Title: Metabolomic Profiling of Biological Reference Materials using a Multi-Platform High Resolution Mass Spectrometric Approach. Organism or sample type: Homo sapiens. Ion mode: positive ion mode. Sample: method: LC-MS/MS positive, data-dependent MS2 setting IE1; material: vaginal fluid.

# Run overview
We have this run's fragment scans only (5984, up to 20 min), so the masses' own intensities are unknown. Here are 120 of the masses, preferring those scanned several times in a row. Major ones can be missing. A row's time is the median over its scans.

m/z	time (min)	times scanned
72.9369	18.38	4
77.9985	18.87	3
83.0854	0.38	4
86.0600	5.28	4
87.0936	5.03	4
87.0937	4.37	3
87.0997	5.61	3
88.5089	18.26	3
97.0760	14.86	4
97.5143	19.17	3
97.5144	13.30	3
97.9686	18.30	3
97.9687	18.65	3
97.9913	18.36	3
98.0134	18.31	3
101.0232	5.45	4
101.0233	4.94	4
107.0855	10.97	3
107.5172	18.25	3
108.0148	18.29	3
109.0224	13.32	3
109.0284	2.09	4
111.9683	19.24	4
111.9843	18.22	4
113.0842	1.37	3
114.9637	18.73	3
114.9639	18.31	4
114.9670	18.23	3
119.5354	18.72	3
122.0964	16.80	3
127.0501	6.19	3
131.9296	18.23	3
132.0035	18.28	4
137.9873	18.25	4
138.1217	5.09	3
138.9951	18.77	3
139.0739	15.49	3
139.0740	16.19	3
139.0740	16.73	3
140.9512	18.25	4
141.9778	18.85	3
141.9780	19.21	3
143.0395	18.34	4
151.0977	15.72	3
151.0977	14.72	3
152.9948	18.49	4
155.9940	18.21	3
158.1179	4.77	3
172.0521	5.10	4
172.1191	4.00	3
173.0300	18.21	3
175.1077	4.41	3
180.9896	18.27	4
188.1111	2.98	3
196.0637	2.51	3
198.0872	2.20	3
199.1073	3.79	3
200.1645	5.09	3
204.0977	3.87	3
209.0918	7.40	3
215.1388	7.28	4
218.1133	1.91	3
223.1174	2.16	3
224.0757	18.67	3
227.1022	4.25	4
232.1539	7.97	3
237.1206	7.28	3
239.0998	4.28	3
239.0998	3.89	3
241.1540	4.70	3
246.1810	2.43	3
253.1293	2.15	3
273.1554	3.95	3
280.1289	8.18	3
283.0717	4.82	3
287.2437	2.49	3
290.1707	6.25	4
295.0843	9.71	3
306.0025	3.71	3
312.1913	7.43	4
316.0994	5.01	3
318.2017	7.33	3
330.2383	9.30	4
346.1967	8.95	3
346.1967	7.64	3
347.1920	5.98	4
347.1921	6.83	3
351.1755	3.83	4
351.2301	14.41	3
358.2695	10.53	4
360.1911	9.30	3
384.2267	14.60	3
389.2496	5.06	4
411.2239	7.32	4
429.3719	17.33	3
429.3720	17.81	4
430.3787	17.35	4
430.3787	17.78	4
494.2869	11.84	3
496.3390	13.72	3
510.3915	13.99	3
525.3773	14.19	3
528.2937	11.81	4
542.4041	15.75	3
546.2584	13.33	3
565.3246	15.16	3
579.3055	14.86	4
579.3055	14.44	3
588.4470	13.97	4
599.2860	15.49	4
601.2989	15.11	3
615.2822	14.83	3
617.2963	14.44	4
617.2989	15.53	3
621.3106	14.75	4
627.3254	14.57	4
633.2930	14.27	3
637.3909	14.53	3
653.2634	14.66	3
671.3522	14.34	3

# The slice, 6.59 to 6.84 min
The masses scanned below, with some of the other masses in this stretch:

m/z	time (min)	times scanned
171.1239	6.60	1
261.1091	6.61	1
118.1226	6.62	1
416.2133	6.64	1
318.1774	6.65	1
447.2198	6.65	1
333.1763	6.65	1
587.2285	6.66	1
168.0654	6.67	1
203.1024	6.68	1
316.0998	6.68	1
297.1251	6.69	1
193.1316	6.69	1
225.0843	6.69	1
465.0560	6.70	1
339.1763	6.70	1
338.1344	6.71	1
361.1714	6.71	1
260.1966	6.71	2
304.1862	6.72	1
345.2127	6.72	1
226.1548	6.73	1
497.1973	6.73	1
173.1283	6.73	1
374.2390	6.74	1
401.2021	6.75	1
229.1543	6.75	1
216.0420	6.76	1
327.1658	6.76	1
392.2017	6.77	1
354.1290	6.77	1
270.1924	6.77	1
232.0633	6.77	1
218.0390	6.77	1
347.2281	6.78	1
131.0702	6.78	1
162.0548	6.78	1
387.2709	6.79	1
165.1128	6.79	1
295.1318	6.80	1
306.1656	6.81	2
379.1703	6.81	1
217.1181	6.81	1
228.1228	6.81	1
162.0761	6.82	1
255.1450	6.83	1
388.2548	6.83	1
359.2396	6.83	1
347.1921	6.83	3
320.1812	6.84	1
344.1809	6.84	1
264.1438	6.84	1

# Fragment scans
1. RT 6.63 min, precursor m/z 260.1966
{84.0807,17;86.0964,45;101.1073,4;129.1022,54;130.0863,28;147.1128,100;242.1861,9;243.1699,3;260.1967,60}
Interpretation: Composition C12H26N3O3+; not identified further. Estimated probability 1.00. Class: Carboxylic acids and derivatives.
Peak assignments:
84.0807 C5H10N+
86.0964 C5H12N+
129.1022 C6H13N2O+
130.0863 C6H12NO2+
147.1128 C6H15N2O2+
242.1861 C12H24N3O2+
260.1967 precursor

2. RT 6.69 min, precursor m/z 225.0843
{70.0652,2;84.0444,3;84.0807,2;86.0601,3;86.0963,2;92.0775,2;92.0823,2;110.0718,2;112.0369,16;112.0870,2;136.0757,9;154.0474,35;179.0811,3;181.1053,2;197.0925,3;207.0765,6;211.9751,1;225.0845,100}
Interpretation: Ion C8H14N2NaO4+, likely [M+Na]+ of C8H14N2O4; structure open. Estimated probability 0.93.
Chance of each structure for C8H14N2O4 [M+Na]+:
Hydroxyprolyl-Alanine, CC(NC(=O)C1CC(O)CN1)C(=O)O: 41%
2-[[(2S)-2-acetamidopropanoyl]amino]propanoic acid, CC(=O)NC(C)C(=O)NC(C)C(=O)O: 4%
none of these: 55%
Peak assignments:
70.0652 C4H8N+
84.0444 C4H6NO+
84.0807 C5H10N+
86.0601 C4H8NO+
86.0963 C5H12N+
112.0369 C3H7NNaO2+
136.0757 C8H10NO+
154.0474 C5H9NNaO3+
225.0845 precursor

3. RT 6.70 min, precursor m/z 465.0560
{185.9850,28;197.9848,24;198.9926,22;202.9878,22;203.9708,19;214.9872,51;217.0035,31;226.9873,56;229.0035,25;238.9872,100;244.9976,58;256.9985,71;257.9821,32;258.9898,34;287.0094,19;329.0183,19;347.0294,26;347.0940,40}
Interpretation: Unassigned.

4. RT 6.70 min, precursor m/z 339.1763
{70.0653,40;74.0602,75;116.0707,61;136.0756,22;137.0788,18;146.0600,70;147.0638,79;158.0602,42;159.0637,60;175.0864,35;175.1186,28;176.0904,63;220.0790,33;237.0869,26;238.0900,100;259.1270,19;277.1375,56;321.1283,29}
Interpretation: Low-mass fragments fit 136.0756 C8H10NO+, 116.0707 C5H10NO2+, 74.0602 C3H8NO+, 70.0653 C4H8N+. Possible markers: 136.0756 (tyrosine immonium), 70.0653 (proline immonium).

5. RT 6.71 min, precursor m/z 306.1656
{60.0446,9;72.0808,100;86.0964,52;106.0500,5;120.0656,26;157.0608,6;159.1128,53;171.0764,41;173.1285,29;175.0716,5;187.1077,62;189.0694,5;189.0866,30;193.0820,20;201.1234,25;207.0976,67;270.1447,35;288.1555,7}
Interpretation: [M+H]+ of C12H23N3O6; a weak lead is Val-Ser-Thr, CC(C)C(N)C(=O)NC(CO)C(=O)NC(C(=O)O)C(C)O or something close to it. Estimated probability 0.51. Class: Polypeptides.
Chance of each structure for C12H23N3O6 [M+H]+:
Val-Ser-Thr, CC(C)C(N)C(=O)NC(CO)C(=O)NC(C(=O)O)C(C)O: 39%
none of these: 61%
Peak assignments:
60.0446 C2H6NO+
72.0808 C4H10N+
86.0964 C5H12N+
106.0500 C3H8NO3+
120.0656 C4H10NO3+
157.0608 C6H9N2O3+
159.1128 C7H15N2O2+
171.0764 C7H11N2O3+
173.1285 C8H17N2O2+
175.0716 C6H11N2O4+
187.1077 C8H15N2O3+
189.0866 C7H13N2O4+
193.0820 C6H13N2O5+
201.1234 C9H17N2O3+
207.0976 C7H15N2O5+
270.1447 C12H20N3O4+
288.1555 C12H22N3O5+

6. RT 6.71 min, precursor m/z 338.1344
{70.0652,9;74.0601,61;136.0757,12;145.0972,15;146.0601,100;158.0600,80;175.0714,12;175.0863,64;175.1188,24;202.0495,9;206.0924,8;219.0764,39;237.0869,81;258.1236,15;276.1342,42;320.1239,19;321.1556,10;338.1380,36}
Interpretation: Ion C15H20N3O6+, likely [M+H]+ of C15H19N3O6; structure open. Estimated probability 0.98. Class: Carboxylic acids and derivatives.
Chance of each structure for C15H19N3O6 [M+H]+:
CC(O)C(N)C(=O)NC(CC1(O)C(=O)Nc2ccccc21)C(=O)O (in silico): 15%
none of these: 85%
Peak assignments:
70.0652 C4H8N+
74.0601 C3H8NO+
136.0757 C8H10NO+
145.0972 C6H13N2O2+
146.0601 C9H8NO+
158.0600 C10H8NO+
175.0714 C6H11N2O4+
175.0863 C10H11N2O+
202.0495 C11H8NO3+
206.0924 C10H12N3O2+
219.0764 C11H11N2O3+
237.0869 C11H13N2O4+
258.1236 C14H16N3O2+
276.1342 C14H18N3O3+
320.1239 C15H18N3O5+
338.1380 precursor

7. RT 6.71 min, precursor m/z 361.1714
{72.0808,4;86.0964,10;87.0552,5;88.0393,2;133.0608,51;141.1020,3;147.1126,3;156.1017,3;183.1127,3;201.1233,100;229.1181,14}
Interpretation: Ion C14H25N4O7+, likely [M+H]+ of C14H24N4O7; structure open. Estimated probability 1.00. Class: Polypeptides.
Chance of each structure for C14H24N4O7 [M+H]+:
Asp-Leu-Asn, CC(C)CC(NC(=O)C(N)CC(=O)O)C(=O)NC(CC(N)=O)C(=O)O: 15%
none of these: 85%
Peak assignments:
72.0808 C4H10N+
86.0964 C5H12N+
87.0552 C3H7N2O+
133.0608 C4H9N2O3+
201.1233 C9H17N2O3+
229.1181 C10H17N2O4+

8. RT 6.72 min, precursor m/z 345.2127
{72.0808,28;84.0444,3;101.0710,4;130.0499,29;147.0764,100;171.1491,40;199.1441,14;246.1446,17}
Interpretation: Ion C15H29N4O5+, likely [M+H]+ of C15H28N4O5; structure open. A better scan would help confirm this. Estimated probability 0.74.
Chance of each structure for C15H28N4O5 [M+H]+:
Val-Leu-Asn, CC(C)CC(NC(=O)C(N)C(C)C)C(=O)NC(CC(N)=O)C(=O)O: 15%
Val-Ile-Asn, CCC(C)C(NC(=O)C(N)C(C)C)C(=O)NC(CC(N)=O)C(=O)O: 6%
none of these: 79%
Peak assignments:
72.0808 C4H10N+
101.0710 C4H9N2O+
130.0499 C5H8NO3+
147.0764 C5H11N2O3+
171.1491 C9H19N2O+
199.1441 C10H19N2O2+
246.1446 C10H20N3O4+

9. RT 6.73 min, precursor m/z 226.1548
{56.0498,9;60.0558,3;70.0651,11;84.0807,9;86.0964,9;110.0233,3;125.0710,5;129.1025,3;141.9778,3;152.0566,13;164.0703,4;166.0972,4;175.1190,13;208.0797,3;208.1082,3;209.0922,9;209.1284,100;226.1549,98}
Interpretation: Composition C11H20N3O2+; not identified further. Estimated probability 0.97.
Chance of each structure for C11H19N3O2 [M+H]+:
NCCCCC1NC(=O)C2CCCN2C1=O: 17%
none of these: 83%
Peak assignments:
56.0498 C3H6N+
70.0651 C4H8N+
84.0807 C5H10N+
86.0964 C5H12N+
125.0710 C6H9N2O+
166.0972 C8H12N3O+
209.1284 C11H17N2O2+
226.1549 precursor

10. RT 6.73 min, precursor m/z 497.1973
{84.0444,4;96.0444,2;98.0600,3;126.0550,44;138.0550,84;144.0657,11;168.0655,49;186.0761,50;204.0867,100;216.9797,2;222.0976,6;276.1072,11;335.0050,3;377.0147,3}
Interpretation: C19H32N2O13, seen as [M+H]+. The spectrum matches (NAG)(NAM)-None, CC(=O)NC1C(OC2C(CO)OC(O)C(NC(C)=O)C2OC(C)C(=O)O)OC(CO)C(O)C1O (MSI level 2).
Peak assignments:
84.0444 C4H6NO+
98.0600 C5H8NO+
126.0550 C6H8NO2+
138.0550 C7H8NO2+
144.0657 C6H10NO3+
168.0655 C8H10NO3+
186.0761 C8H12NO4+
204.0867 C8H14NO5+ HexNAc oxonium
276.1072 C11H18NO7+ (*C1C(CO)OC(O)C(NC(C)=O)C1OC(C)C(=O)O)

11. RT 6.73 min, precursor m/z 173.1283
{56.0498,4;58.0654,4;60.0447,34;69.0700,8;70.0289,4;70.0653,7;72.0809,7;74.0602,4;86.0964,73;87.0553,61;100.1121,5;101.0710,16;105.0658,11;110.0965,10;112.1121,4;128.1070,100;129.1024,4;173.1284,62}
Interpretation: Composition C8H17N2O2+; not identified further. Estimated probability 1.00. Class: Carboxylic acids and derivatives.
Peak assignments:
56.0498 C3H6N+
60.0447 C2H6NO+
69.0700 C5H9+
70.0289 C3H4NO+
70.0653 C4H8N+
72.0809 C4H10N+
86.0964 C5H12N+
87.0553 C3H7N2O+
100.1121 C6H14N+
101.0710 C4H9N2O+
105.0658 C3H9N2O2+
110.0965 C7H12N+
112.1121 C7H14N+
128.1070 C7H14NO+
129.1024 C6H13N2O+
173.1284 precursor

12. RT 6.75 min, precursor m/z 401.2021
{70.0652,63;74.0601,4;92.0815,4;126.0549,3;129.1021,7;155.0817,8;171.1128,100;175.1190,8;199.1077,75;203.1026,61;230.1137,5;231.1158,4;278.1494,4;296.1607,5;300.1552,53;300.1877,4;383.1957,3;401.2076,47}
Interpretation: Ion C17H29N4O7+, likely [M+H]+ of C17H28N4O7; structure open. Estimated probability 0.72. Class: Polypeptides.
Chance of each structure for C17H28N4O7 [M+H]+:
CC(O)C(NC(=O)C1CCCN1)C(=O)N1CCCC1C(=O)NC(CO)C(=O)O: 14%
CC(O)C(N)C(=O)N1CCCC1C(=O)NC(CO)C(=O)N1CCCC1C(=O)O: 11%
CC(O)C(N)C(=O)N1CCCC1C(=O)N1CCCC1C(=O)NC(CO)C(=O)O (in silico): 3%
none of these: 72%
Peak assignments:
70.0652 C4H8N+
74.0601 C3H8NO+
129.1021 C6H13N2O+
155.0817 C7H11N2O2+
171.1128 C8H15N2O2+
175.1190 C6H15N4O2+
199.1077 C9H15N2O3+
203.1026 C8H15N2O4+
230.1137 C9H16N3O4+
296.1607 C14H22N3O4+
300.1552 C13H22N3O5+
401.2076 precursor

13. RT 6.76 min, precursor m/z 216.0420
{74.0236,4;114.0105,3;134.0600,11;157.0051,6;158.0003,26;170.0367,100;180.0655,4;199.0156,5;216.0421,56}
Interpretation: [M+H]+ of C9H10ClNO3; best candidate, uncertain: 3-Chlorotyrosine, NC(Cc1ccc(O)c(Cl)c1)C(=O)O. Estimated probability 0.52. Class: Carboxylic acids and derivatives.
Chance of each structure for C9H10ClNO3 [M+H]+:
3-Chlorotyrosine, NC(Cc1ccc(O)c(Cl)c1)C(=O)O: 52%
none of these: 48%
Peak assignments:
134.0600 C8H8NO+
157.0051 C7H6ClO2+
158.0003 C6H5ClNO2+
170.0367 C8H9ClNO+
199.0156 C9H8ClO3+
216.0421 precursor

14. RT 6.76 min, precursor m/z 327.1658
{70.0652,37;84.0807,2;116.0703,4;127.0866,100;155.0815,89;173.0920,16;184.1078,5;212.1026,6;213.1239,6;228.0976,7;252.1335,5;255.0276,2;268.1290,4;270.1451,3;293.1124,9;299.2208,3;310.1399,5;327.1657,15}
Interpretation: Ion C14H23N4O5+, likely [M+H]+ of C14H22N4O5; structure open. Estimated probability 0.97.
Chance of each structure for C14H22N4O5 [M+H]+:
NCC(=O)N1CCCC1C(=O)N1CCCC1C(=O)NCC(=O)O (in silico): 15%
none of these: 85%
Peak assignments:
70.0652 C4H8N+
116.0703 C5H10NO2+
127.0866 C6H11N2O+
155.0815 C7H11N2O2+
173.0920 C7H13N2O3+
184.1078 C8H14N3O2+
212.1026 C9H14N3O3+
213.1239 C10H17N2O3+
228.0976 C9H14N3O4+
252.1335 C12H18N3O3+
310.1399 C14H20N3O5+
327.1657 precursor

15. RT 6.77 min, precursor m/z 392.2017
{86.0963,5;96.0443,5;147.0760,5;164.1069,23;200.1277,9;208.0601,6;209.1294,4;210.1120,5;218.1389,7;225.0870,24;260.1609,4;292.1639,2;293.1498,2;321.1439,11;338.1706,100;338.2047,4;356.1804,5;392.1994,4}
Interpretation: Tentative formulas, best first: C18H35NO4PS+, score 0.40; C16H30N3O8+, score 0.33. Precursor loses 3 H2O to 338.1706. Low-mass fragments fit 164.1069 C10H14NO+, 147.0760 C5H11N2O3+, 86.0963 C5H12N+.

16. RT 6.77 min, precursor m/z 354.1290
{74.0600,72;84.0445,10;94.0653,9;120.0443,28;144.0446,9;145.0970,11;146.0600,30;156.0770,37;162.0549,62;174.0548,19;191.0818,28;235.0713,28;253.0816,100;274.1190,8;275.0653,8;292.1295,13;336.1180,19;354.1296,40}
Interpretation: Ion C15H20N3O7+, likely [M+H]+ of C15H19N3O7; structure open. Estimated probability 0.98. Class: Carboxylic acids and derivatives.
Chance of each structure for C15H19N3O7 [M+H]+:
CC(O)C(N)C(=O)NC(C(=O)O)C(C(=O)O)C(=O)c1ccccc1N (in silico): 18%
none of these: 82%
Peak assignments:
74.0600 C3H8NO+
84.0445 C4H6NO+
94.0653 C6H8N+
120.0443 C7H6NO+
144.0446 C9H6NO+
145.0970 C6H13N2O2+
146.0600 C9H8NO+
156.0770 C6H10N3O2+
162.0549 C9H8NO2+
174.0548 C10H8NO2+
191.0818 C10H11N2O2+
235.0713 C11H11N2O4+
253.0816 C11H13N2O5+
274.1190 C14H16N3O3+
275.0653 C13H11N2O5+
292.1295 C14H18N3O4+
336.1180 C15H18N3O6+
354.1296 precursor

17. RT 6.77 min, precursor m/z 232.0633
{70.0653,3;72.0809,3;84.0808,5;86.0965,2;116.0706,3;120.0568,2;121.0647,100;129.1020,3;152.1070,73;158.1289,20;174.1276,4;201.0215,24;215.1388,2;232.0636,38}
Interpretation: [M+H]+ of C9H13NO4S: N-Methyltyramine sulfate, CNCCc1ccc(OS(=O)(=O)O)cc1. Estimated probability 0.92. Class: Organic sulfuric acids and derivatives.
Chance of each structure for C9H13NO4S [M+H]+:
N-Methyltyramine sulfate, CNCCc1ccc(OS(=O)(=O)O)cc1: 92%
none of these: 8%
Peak assignments:
84.0808 C5H10N+
121.0647 C8H9O+
152.1070 C9H14NO+ (*Oc1ccc(CCNC)cc1)
201.0215 C8H9O4S+
232.0636 precursor

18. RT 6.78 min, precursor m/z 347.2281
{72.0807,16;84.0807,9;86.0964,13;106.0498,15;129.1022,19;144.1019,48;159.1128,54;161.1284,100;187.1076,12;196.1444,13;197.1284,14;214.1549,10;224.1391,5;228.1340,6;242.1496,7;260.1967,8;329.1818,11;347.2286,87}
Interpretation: Ion C15H31N4O5+, likely [M+H]+ of C15H30N4O5; structure open. Estimated probability 0.97.
Peak assignments:
72.0807 C4H10N+
84.0807 C5H10N+
86.0964 C5H12N+
106.0498 C3H8NO3+
129.1022 C6H13N2O+
144.1019 C7H14NO2+
159.1128 C7H15N2O2+
161.1284 C7H17N2O2+
187.1076 C8H15N2O3+
196.1444 C10H18N3O+
197.1284 C10H17N2O2+
214.1549 C10H20N3O2+
228.1340 C10H18N3O3+
242.1496 C11H20N3O3+
260.1967 C12H26N3O3+
347.2286 precursor

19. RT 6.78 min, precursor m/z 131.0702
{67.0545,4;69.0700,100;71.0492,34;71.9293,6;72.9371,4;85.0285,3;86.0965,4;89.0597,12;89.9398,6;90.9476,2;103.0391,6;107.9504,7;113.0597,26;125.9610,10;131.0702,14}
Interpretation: C6H10O3, seen as [M+H]+. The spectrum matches Mevalolactone, CC1(O)CCOC(=O)C1 (MSI level 2). Compound class: Organoheterocyclic compounds / Lactones.
Peak assignments:
67.0545 C5H7+
69.0700 C5H9+
71.0492 C4H7O+
85.0285 C4H5O2+
89.0597 C4H9O2+
103.0391 C4H7O3+
113.0597 C6H9O2+
131.0702 precursor

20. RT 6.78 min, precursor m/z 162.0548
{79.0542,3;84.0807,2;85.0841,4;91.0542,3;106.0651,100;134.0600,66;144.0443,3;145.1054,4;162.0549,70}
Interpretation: Composition C9H8NO2+; not identified further. Estimated probability 1.00.
Peak assignments:
106.0651 C7H8N+
134.0600 C8H8NO+
162.0549 precursor

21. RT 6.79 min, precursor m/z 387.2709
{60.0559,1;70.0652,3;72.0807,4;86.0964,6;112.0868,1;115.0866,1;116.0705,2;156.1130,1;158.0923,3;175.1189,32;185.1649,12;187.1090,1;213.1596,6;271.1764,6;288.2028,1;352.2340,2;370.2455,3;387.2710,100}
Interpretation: [M+H]+ of C17H34N6O4; a weak lead is VIR, CCC(C)C(NC(=O)C(N)C(C)C)C(=O)NC(CCCN=C(N)N)C(=O)O or something close to it. Estimated probability 0.51. Class: Polypeptides.
Peak assignments:
70.0652 C4H8N+
72.0807 C4H10N+
86.0964 C5H12N+
116.0705 C5H10NO2+
156.1130 C7H14N3O+
158.0923 C6H12N3O2+
175.1189 C6H15N4O2+
185.1649 C10H21N2O+
213.1596 C11H21N2O2+
271.1764 C12H23N4O3+
352.2340 C17H30N5O3+
370.2455 C17H32N5O4+
387.2710 precursor

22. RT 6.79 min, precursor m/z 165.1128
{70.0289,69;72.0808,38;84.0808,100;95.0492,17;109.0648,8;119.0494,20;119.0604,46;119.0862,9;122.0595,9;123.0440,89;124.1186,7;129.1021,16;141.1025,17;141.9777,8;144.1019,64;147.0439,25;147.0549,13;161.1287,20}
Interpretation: Low-mass fragments fit 119.0604 C7H7N2+, 84.0808 C5H10N+, 72.0808 C4H10N+. Possible markers: 84.0808 (lysine or pipecolate immonium).

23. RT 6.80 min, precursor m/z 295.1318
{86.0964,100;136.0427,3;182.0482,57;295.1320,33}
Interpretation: Ion C11H23N2O5S+, likely [M+H]+ of C11H22N2O5S; structure open. Estimated probability 1.00. Class: Carboxylic acids and derivatives.
Chance of each structure for C11H22N2O5S [M+H]+:
CC(C)CC(N)C(=O)NC(CCS(C)(=O)=O)C(=O)O (in silico): 15%
none of these: 85%
Peak assignments:
86.0964 C5H12N+
182.0482 C5H12NO4S+
295.1320 precursor

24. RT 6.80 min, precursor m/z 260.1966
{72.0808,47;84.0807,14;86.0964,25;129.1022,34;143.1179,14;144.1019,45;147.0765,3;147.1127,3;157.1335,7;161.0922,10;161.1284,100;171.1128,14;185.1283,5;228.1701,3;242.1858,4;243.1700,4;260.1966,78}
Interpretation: Composition C12H26N3O3+; not identified further. Estimated probability 1.00. Class: Carboxylic acids and derivatives.
Peak assignments:
72.0808 C4H10N+
84.0807 C5H10N+
86.0964 C5H12N+
129.1022 C6H13N2O+
143.1179 C7H15N2O+
144.1019 C7H14NO2+
157.1335 C8H17N2O+
161.0922 C6H13N2O3+
161.1284 C7H17N2O2+
171.1128 C8H15N2O2+
185.1283 C9H17N2O2+
242.1858 C12H24N3O2+
260.1966 precursor

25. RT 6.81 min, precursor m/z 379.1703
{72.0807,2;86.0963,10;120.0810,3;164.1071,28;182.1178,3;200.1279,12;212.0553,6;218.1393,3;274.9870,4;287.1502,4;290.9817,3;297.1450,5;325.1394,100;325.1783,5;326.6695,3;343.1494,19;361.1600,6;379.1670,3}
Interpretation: Tentative formulas, best first: C15H27N2O9+, score 0.84. The first would be C15H26N2O9 as [M+H]+. If C15H27N2O9+: peaks explained: 361.1600 C15H25N2O8+, 343.1494 C15H23N2O7+, 325.1394 C15H21N2O6+, 297.1450 C14H21N2O5+, 200.1279 C10H18NO3+, 164.1071 C10H14NO+, 86.0963 C5H12N+. Precursor loses 2 H2O to 343.1494, 3 H2O to 325.1394.

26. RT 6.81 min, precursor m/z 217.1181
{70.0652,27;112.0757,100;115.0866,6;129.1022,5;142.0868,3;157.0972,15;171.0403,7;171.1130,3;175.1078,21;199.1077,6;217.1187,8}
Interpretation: Level 2: 2,5-Bis(acetylamino)pentanoic acid | C9H16N2O4 | [M+H]+ | C(CNC(C)=O)CC(NC(C)=O)C(=O)O. (Organic acids and derivatives > Carboxylic acids and derivatives).
Peak assignments:
70.0652 C4H8N+
112.0757 C6H10NO+
115.0866 C5H11N2O+
129.1022 C6H13N2O+
157.0972 C7H13N2O2+
171.1130 C8H15N2O2+
175.1078 C7H15N2O3+
199.1077 C9H15N2O3+
217.1187 precursor

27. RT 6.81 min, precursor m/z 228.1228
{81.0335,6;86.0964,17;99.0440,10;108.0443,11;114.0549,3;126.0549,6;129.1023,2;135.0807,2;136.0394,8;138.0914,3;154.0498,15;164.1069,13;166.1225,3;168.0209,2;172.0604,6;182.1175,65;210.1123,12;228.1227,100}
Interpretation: Composition C11H18NO4+; not identified further. Estimated probability 1.00. Class: Carboxylic acids and derivatives.
Peak assignments:
81.0335 C5H5O+
86.0964 C5H12N+
99.0440 C5H7O2+
108.0443 C6H6NO+
114.0549 C5H8NO2+
126.0549 C6H8NO2+
138.0914 C8H12NO+
154.0498 C7H8NO3+
164.1069 C10H14NO+
166.1225 C10H16NO+
172.0604 C7H10NO4+
182.1175 C10H16NO2+
210.1123 C11H16NO3+
228.1227 precursor

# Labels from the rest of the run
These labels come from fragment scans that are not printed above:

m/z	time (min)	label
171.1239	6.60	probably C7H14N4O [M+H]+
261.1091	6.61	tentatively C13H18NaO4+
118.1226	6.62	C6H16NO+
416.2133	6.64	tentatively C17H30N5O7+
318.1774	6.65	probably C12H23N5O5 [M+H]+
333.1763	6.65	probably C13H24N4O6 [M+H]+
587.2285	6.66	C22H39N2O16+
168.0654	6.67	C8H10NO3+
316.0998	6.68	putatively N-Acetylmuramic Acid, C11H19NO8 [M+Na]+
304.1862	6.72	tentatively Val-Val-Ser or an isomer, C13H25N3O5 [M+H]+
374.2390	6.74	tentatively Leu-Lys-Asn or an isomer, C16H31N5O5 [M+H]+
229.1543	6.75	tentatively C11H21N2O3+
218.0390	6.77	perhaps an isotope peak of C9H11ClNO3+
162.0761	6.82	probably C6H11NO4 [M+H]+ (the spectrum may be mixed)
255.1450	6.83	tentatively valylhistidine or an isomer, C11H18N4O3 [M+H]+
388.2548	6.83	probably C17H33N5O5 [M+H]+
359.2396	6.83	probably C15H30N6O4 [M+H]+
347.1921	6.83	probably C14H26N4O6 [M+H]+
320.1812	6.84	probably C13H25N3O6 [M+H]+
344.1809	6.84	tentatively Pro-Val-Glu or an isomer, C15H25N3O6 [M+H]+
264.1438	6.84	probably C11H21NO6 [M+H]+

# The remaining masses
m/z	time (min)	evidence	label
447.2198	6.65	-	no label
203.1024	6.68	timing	probably [M+H]+ of the molecule that gives 225.0843 (C8H14N2O4)
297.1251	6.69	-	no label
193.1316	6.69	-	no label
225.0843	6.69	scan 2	probably C8H14N2O4 [M+Na]+
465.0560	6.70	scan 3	no label
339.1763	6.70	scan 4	no label
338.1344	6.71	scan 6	probably C15H19N3O6 [M+H]+
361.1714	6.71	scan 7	probably C14H24N4O7 [M+H]+
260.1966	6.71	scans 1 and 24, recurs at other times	C12H26N3O3+ (perhaps background, or a peak's tail)
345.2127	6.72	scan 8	probably C15H28N4O5 [M+H]+
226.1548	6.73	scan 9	C11H20N3O2+
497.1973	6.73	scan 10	putatively (NAG)(NAM)-None, C19H32N2O13 [M+H]+
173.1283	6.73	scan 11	C8H17N2O2+
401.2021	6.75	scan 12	probably C17H28N4O7 [M+H]+
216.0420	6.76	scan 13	tentatively 3-Chlorotyrosine, C9H10ClNO3 [M+H]+
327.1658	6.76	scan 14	probably C14H22N4O5 [M+H]+
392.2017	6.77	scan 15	no label
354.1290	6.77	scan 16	probably C15H19N3O7 [M+H]+
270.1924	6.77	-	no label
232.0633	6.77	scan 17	N-Methyltyramine sulfate, C9H13NO4S [M+H]+
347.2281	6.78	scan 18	probably C15H30N4O5 [M+H]+
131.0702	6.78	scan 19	putatively Mevalolactone, C6H10O3 [M+H]+
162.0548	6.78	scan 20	C9H8NO2+
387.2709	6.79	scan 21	tentatively VIR or an isomer, C17H34N6O4 [M+H]+
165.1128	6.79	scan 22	no label
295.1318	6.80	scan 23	probably C11H22N2O5S [M+H]+
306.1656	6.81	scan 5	tentatively Val-Ser-Thr or an isomer, C12H23N3O6 [M+H]+
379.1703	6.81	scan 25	no label
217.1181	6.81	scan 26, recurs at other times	putatively 2,5-Bis(acetylamino)pentanoic acid, C9H16N2O4 [M+H]+ (perhaps background, or a peak's tail)
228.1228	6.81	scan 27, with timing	probably [M+H-2H2O]+ of the molecule that gives 264.1438 (C11H21NO6)

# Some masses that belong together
- At 6.69 min, 2 masses probably come from one molecule, C8H14N2O4: 225.0843 [M+Na]+ and 203.1024 [M+H]+.
- At 6.84 min, 2 masses probably come from one molecule, C11H21NO6: 264.1438 [M+H]+ and 228.1228 [M+H-2H2O]+.